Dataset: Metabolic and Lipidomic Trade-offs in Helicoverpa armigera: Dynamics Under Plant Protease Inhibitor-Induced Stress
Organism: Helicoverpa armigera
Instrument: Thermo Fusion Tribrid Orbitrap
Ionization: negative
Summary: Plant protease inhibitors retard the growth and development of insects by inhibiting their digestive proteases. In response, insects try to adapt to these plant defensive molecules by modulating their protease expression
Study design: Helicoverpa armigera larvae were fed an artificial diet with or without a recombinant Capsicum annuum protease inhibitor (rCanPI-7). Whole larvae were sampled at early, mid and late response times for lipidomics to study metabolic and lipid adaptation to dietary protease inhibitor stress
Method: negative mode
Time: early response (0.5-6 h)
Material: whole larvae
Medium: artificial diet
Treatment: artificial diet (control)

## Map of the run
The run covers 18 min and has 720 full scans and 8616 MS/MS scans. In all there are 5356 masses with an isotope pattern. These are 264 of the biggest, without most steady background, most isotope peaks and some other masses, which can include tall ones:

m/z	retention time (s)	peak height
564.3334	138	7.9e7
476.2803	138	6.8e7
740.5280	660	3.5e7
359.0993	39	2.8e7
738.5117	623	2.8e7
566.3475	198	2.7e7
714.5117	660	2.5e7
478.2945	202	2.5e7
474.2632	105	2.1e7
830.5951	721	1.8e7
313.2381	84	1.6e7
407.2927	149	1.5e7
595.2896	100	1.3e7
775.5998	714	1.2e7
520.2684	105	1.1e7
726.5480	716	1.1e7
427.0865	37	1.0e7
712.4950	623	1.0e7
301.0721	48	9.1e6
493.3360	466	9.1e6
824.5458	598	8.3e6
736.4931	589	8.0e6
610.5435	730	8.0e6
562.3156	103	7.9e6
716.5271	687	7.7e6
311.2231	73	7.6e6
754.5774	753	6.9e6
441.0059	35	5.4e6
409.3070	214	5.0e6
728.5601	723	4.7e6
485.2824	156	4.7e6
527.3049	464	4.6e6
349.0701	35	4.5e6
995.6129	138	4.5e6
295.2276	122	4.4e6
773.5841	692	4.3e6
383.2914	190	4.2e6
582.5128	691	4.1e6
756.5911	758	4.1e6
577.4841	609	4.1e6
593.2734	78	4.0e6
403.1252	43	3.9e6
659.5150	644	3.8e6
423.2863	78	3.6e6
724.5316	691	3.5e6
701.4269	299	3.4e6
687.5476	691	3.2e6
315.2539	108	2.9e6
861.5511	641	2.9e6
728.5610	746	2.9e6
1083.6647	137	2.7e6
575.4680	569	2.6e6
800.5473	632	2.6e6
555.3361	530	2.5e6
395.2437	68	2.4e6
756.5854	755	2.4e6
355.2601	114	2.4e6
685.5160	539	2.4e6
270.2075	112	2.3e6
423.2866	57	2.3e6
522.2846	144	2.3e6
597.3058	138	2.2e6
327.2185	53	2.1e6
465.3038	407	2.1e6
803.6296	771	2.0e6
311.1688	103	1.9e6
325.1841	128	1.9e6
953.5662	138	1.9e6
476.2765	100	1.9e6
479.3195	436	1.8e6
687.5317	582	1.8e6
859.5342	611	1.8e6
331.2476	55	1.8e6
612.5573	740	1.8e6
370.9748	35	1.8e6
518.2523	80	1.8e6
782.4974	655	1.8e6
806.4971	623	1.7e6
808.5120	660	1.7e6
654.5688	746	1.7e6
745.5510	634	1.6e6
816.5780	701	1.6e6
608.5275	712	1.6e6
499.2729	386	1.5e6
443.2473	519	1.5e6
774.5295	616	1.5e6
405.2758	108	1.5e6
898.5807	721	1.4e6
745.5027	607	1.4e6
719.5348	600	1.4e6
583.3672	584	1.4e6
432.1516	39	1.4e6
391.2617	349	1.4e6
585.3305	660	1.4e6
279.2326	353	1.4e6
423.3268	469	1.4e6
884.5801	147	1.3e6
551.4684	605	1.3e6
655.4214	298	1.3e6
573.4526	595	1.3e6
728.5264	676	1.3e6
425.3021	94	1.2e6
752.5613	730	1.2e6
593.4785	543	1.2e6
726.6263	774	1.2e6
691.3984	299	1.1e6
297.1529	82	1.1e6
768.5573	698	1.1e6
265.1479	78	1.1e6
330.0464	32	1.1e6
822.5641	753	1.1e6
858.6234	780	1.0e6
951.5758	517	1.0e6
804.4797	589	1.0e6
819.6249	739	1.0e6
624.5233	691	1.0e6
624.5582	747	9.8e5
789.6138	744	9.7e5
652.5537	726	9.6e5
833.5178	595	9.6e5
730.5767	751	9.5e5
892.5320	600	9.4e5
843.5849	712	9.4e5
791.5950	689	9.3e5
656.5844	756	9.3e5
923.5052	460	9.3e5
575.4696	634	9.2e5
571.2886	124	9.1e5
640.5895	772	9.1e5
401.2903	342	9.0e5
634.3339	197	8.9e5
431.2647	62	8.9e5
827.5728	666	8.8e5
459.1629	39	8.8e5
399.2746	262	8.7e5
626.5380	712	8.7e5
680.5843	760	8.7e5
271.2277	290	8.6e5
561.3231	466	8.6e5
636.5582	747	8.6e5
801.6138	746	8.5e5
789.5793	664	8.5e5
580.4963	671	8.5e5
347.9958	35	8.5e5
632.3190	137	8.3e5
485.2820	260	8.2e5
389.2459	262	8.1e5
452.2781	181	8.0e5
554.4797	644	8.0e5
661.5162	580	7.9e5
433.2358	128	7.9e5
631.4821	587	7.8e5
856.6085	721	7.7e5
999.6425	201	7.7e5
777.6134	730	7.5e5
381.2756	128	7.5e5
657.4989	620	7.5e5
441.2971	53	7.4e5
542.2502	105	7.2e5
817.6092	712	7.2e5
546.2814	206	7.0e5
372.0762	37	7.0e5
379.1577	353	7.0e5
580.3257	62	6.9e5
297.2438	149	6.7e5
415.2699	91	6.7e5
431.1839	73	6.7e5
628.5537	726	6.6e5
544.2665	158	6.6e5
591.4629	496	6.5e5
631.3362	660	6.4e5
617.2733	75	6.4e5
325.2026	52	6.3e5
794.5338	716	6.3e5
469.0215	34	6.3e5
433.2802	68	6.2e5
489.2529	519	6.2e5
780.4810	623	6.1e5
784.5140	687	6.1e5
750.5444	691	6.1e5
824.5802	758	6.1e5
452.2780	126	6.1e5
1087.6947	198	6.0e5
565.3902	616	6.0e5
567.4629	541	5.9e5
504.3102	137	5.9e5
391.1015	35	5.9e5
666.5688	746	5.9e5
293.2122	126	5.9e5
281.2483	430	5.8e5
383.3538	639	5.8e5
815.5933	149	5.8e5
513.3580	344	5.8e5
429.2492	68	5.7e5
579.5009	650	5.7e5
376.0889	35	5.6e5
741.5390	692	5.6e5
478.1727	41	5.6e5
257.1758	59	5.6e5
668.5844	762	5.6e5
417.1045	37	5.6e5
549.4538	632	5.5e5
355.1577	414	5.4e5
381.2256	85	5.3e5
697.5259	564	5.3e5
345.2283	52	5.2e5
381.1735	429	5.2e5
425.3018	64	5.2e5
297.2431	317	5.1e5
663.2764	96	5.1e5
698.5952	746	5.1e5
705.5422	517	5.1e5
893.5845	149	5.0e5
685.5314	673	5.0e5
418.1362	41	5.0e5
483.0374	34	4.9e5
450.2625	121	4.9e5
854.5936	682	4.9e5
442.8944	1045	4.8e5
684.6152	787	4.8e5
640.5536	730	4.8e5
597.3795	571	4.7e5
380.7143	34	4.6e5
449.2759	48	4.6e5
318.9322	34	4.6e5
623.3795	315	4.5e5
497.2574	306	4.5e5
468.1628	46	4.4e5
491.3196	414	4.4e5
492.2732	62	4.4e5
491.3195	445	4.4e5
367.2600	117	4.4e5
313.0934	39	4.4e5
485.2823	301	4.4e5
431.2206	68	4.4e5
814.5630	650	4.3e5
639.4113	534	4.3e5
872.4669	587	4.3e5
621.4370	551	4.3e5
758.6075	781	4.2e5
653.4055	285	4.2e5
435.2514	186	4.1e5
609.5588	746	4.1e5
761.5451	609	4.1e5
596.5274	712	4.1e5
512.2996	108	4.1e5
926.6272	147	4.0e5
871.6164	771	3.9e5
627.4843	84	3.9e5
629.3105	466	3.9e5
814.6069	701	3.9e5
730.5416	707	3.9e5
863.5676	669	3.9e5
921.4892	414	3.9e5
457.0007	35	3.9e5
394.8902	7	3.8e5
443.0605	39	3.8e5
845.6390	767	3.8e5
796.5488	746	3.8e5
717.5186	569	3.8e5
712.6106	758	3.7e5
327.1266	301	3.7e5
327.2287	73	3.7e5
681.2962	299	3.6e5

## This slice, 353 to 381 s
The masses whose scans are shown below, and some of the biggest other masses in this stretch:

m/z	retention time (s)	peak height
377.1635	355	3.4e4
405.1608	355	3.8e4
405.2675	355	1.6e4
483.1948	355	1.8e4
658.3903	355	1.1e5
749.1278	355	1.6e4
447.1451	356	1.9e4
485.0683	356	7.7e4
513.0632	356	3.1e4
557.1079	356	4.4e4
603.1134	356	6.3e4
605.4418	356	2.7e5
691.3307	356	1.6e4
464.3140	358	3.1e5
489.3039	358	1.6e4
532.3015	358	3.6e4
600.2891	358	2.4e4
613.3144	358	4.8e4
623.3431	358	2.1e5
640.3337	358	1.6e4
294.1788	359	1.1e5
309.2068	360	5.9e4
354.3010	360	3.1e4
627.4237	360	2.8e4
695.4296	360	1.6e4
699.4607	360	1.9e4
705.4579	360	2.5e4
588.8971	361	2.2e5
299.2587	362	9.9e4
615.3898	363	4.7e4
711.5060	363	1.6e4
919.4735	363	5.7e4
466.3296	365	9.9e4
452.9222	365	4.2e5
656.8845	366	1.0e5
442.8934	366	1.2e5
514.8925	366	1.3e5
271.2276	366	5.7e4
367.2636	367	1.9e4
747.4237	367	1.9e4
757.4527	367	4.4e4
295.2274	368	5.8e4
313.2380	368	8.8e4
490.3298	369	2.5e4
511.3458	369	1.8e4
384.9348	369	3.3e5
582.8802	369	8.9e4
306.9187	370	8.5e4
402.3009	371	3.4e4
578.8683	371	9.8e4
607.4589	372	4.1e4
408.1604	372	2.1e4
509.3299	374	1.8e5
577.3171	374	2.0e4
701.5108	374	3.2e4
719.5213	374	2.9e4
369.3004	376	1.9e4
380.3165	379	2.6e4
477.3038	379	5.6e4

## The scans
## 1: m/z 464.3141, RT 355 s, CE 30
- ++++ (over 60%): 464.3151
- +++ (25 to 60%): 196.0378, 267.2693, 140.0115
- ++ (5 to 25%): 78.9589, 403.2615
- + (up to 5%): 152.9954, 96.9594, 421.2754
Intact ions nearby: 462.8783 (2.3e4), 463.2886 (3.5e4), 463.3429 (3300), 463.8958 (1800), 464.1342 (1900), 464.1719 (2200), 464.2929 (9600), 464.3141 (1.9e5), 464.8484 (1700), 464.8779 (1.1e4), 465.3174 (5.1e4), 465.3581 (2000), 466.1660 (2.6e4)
Fragment formulas: 403.2615 C21H40O5P-, 267.2693 C18H35O-, 196.0378 C5H11NO5P-, 152.9954 C3H6O5P-, 140.0115 C2H7NO4P-, 78.9589 O3P-. The ion is C23H47NO6P-. Likely class: Glycerophospholipids.

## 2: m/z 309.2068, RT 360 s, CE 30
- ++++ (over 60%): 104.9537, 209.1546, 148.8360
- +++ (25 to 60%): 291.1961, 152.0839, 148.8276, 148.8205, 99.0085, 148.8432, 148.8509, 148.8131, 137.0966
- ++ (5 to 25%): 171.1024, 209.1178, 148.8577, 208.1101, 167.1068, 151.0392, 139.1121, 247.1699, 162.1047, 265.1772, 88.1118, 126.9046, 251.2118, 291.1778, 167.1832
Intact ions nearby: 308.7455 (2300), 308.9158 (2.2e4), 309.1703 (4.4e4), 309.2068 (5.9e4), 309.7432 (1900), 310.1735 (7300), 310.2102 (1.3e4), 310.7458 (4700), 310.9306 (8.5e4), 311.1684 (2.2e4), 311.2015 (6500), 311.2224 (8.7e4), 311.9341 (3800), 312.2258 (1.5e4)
Neutral losses: H2O to 291.1961. The ion is C18H29O4-. Much of the strong signal is not assigned to this ion. The spectrum may be mixed.

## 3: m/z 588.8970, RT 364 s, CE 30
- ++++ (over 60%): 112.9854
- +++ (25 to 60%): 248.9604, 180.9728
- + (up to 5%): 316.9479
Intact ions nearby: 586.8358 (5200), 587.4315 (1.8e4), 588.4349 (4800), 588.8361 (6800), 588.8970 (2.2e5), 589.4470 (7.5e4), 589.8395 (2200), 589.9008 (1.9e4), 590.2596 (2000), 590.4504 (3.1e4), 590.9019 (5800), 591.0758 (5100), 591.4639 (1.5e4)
Reads as inorganic or metal-containing ion.

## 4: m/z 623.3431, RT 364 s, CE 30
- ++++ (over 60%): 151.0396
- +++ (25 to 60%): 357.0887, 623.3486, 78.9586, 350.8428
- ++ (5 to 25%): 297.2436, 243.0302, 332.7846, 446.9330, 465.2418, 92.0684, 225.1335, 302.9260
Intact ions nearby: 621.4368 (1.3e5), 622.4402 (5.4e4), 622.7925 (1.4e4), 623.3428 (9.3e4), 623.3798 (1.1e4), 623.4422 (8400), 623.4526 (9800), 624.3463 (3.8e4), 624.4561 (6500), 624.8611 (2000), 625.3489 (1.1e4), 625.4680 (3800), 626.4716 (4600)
Ion formula probably C33H51O11-. A better scan would help confirm this.

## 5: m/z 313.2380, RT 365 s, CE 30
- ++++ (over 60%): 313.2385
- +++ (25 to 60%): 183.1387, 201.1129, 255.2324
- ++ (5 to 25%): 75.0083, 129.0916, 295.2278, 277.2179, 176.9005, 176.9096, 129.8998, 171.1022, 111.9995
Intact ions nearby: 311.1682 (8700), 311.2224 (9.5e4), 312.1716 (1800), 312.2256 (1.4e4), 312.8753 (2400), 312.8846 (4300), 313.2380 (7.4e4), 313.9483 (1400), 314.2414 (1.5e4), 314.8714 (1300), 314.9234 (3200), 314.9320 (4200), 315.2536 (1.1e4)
Assigned product ions: 255.2324 C16H31O2-, 201.1129 C10H17O4-, 183.1387 C11H19O2-. The ion is C18H33O4-. Likely class: Fatty Acyls.

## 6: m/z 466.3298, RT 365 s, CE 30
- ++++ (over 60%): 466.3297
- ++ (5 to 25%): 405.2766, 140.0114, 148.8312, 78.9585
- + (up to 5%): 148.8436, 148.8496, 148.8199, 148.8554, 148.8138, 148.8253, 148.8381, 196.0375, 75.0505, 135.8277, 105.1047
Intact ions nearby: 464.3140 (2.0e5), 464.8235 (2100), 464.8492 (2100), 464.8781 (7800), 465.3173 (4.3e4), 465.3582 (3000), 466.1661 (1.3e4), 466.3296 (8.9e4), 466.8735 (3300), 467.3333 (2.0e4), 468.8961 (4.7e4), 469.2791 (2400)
Peaks explained: 405.2766 C21H42O5P-, 196.0375 C5H11NO5P-, 140.0114 C2H7NO4P-, 78.9585 O3P-. Likely the lipid LPE O-18:0 (C23H50NO6P, [M-H]-).

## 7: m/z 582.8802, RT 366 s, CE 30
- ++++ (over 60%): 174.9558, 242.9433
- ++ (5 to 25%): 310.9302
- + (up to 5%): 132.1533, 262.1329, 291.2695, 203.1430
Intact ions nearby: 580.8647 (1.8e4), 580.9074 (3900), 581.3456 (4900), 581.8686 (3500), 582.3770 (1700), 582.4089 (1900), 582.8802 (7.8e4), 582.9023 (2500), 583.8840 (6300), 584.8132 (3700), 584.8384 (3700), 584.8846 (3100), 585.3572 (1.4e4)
Reads as inorganic or metal-containing ion.

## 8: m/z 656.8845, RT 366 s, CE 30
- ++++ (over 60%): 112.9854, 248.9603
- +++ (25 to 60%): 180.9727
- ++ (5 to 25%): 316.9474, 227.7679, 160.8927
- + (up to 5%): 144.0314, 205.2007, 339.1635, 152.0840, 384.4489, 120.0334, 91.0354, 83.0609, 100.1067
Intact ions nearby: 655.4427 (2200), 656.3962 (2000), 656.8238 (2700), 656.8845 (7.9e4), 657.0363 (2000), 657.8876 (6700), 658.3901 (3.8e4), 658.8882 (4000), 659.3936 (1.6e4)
Reads as inorganic or metal-containing ion.

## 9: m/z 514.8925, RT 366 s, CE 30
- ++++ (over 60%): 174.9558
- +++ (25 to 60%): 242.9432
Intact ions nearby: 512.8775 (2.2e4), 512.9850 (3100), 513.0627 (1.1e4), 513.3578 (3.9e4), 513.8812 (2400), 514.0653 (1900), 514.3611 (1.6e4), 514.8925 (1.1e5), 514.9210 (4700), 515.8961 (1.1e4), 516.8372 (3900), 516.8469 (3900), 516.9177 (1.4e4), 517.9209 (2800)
Reads as inorganic or metal-containing ion. A better scan would help confirm this.

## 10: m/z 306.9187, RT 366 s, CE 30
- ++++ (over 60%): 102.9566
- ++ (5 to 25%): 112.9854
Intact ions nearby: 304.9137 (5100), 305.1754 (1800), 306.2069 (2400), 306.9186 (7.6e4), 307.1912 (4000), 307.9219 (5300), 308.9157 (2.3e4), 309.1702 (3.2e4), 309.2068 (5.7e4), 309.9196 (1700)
Reads as inorganic or metal-containing ion.

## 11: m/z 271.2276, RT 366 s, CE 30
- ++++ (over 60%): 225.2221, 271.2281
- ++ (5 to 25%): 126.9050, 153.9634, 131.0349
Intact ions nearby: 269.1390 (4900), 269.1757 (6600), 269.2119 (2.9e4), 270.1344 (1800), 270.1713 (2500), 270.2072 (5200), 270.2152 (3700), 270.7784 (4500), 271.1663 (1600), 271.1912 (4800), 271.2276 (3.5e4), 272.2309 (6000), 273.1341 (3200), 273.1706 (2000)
The ion is C16H31O3-. Likely class: Fatty Acyls.

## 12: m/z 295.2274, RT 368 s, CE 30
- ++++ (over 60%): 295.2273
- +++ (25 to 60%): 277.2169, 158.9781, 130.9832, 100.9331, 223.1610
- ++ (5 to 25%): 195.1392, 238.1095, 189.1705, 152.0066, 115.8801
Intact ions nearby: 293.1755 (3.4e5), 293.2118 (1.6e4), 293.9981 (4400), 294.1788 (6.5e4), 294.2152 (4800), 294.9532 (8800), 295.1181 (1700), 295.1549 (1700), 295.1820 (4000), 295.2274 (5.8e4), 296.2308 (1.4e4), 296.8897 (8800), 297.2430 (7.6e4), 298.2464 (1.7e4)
Neutral losses: H2O to 277.2169. Fragments: 277.2169 C18H29O2-, 195.1392 C12H19O2-. The ion is C18H31O3-. Much of the strong signal is not assigned to this ion.

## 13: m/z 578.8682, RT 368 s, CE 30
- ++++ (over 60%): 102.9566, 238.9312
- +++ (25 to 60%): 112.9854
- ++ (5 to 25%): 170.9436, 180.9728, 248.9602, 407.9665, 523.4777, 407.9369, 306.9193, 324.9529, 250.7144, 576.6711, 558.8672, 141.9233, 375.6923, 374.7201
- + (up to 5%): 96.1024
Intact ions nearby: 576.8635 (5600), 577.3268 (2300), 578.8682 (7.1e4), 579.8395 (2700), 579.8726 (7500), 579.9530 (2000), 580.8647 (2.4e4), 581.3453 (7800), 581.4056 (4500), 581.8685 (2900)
Reads as inorganic or metal-containing ion.

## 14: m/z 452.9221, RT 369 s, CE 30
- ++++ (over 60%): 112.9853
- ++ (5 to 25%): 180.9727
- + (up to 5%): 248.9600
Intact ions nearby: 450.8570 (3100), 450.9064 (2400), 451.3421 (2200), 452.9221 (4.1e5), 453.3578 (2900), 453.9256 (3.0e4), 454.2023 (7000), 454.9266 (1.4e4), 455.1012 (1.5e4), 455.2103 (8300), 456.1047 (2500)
Reads as salt cluster ion (C7H7O14Na6-).

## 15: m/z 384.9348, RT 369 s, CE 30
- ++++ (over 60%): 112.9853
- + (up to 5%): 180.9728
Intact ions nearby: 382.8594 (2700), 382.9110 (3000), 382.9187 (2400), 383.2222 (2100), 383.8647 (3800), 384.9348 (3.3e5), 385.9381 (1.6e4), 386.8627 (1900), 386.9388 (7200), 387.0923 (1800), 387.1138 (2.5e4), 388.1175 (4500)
Reads as salt cluster ion (C6O6F9Na2-).

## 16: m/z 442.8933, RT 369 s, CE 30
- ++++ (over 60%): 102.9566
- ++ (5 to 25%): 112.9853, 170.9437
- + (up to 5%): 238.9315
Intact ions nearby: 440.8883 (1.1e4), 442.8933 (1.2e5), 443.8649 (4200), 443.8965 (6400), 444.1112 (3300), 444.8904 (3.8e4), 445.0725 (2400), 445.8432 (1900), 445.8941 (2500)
Reads as inorganic or metal-containing ion.

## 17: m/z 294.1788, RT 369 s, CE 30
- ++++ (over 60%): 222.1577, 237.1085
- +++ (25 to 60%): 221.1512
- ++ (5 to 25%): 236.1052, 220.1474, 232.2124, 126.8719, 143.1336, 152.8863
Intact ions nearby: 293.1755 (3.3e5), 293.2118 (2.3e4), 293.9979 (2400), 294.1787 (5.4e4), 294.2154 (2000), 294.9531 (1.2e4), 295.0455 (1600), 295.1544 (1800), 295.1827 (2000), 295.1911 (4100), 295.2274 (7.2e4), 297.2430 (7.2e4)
The ion is C17H25O4-. What was isolated is the M+1 isotope of that ion.

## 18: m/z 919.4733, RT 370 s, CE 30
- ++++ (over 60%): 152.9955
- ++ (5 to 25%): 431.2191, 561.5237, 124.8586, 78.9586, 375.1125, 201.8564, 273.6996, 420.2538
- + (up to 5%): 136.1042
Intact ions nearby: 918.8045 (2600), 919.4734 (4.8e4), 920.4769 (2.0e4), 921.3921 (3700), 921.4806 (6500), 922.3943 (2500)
Assigned product ions: 431.2191 C21H36O7P-, 152.9955 C3H6O5P-. Ion formula probably C45H77O15P2-.

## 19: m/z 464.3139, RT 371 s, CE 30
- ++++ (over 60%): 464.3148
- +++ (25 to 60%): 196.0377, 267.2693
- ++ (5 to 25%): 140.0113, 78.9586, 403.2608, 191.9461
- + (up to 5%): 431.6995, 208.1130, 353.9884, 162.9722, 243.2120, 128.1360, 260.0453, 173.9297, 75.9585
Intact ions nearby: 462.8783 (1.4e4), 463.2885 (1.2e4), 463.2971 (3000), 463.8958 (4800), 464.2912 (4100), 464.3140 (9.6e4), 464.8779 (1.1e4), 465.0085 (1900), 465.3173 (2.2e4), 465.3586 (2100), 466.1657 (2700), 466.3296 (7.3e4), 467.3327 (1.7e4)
Fragment formulas: 403.2608 C21H40O5P-, 267.2693 C18H35O-, 208.1130 C15H14N-, 196.0377 C5H11NO5P-, 140.0113 C2H7NO4P-, 78.9586 O3P-. The ion is C23H47NO6P-.

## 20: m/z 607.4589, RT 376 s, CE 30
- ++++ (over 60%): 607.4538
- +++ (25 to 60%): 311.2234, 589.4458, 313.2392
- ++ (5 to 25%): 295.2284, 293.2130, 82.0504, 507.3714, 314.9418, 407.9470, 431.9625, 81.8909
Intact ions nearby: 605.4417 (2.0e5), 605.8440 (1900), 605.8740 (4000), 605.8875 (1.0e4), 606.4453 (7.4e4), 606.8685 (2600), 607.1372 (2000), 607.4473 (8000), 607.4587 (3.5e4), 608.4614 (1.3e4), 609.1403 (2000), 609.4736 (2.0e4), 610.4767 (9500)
Peaks explained: 589.4458 C36H61O6-, 313.2392 C18H33O4-, 311.2234 C18H31O4-. Ion formula probably C36H63O7-.

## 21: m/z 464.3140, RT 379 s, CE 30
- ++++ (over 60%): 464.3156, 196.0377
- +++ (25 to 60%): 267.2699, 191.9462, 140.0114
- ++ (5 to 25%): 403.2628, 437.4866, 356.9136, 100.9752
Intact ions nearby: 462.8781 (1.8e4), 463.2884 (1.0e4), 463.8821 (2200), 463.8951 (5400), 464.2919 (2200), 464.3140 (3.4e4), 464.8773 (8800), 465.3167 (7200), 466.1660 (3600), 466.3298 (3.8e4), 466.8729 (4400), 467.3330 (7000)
Assigned product ions: 403.2628 C21H40O5P-, 267.2699 C18H35O-, 196.0377 C5H11NO5P-, 140.0114 C2H7NO4P-. The ion is C23H47NO6P-.

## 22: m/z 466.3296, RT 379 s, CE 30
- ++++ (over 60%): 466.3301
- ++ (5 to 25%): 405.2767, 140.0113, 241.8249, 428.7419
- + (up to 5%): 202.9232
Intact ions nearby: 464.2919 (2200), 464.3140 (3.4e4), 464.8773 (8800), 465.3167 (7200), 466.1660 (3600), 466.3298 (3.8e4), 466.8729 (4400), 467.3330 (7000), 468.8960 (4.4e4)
Fragment formulas: 405.2767 C21H42O5P-, 140.0113 C2H7NO4P-. The ion is C23H49NO6P-.

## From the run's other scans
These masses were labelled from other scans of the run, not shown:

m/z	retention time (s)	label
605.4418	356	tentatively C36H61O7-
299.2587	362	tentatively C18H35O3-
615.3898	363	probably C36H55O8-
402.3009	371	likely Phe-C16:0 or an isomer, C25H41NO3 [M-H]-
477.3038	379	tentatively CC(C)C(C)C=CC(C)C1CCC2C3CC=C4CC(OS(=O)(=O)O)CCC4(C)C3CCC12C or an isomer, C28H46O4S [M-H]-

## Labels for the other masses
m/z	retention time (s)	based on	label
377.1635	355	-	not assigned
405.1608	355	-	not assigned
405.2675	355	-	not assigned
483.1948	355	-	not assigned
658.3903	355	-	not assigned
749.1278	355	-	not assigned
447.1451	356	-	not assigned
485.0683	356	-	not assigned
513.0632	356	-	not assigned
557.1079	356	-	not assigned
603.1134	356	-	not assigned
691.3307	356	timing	probably [M+HCOO+HCOONa]- of the molecule that gives 623.3431 (tentatively C32H50O9)
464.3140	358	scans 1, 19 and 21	C23H47NO6P-
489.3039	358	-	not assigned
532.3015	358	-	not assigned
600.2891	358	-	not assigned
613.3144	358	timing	probably [M+Cl]- of the molecule that gives 623.3431 (tentatively C32H50O9)
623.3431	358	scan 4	tentatively C33H51O11-, which with 613.3144, 640.3337 and 691.3307 fits [M+HCOO]- of C32H50O9
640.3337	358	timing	probably [M+NO3]- of the molecule that gives 623.3431 (tentatively C32H50O9)
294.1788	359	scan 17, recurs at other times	perhaps an isotope peak of C17H25O4- (perhaps background, or a peak's tail)
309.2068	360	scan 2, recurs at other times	probably C18H29O4- (the spectrum may be mixed) (perhaps background, or a peak's tail)
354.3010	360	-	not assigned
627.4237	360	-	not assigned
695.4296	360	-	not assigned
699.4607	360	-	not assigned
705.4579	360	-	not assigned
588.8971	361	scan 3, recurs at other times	probably an inorganic or metal-containing ion (perhaps background, or a peak's tail)
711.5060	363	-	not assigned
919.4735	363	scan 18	tentatively C45H77O15P2-
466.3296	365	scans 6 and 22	likely LPE O-18:0, C23H50NO6P [M-H]-
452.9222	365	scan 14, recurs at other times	probably a salt cluster ion (perhaps background, or a peak's tail)
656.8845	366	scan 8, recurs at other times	probably an inorganic or metal-containing ion (perhaps background, or a peak's tail)
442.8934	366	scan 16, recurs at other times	probably an inorganic or metal-containing ion (perhaps background, or a peak's tail)
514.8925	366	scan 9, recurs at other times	probably an inorganic or metal-containing ion (perhaps background, or a peak's tail)
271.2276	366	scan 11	C16H31O3-
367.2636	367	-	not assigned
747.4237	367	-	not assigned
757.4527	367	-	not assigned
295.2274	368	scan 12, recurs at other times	probably C18H31O3- (the spectrum may be mixed) (perhaps background, or a peak's tail)
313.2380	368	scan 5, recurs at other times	C18H33O4- (perhaps background, or a peak's tail)
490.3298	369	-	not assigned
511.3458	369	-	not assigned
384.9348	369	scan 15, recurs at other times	probably a salt cluster ion (perhaps background, or a peak's tail)
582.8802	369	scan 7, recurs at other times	probably an inorganic or metal-containing ion (perhaps background, or a peak's tail)
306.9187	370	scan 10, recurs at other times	probably an inorganic or metal-containing ion (perhaps background, or a peak's tail)
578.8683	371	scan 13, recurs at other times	probably an inorganic or metal-containing ion (perhaps background, or a peak's tail)
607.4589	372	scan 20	tentatively C36H63O7-
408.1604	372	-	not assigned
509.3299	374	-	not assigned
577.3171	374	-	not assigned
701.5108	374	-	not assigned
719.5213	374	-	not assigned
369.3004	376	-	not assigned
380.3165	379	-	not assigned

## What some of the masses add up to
- At 358 s, 4 masses probably come from one molecule, C32H50O9: 623.3431 [M+HCOO]-, 613.3144 [M+Cl]-, 640.3337 [M+NO3]- and 691.3307 [M+HCOO+HCOONa]-.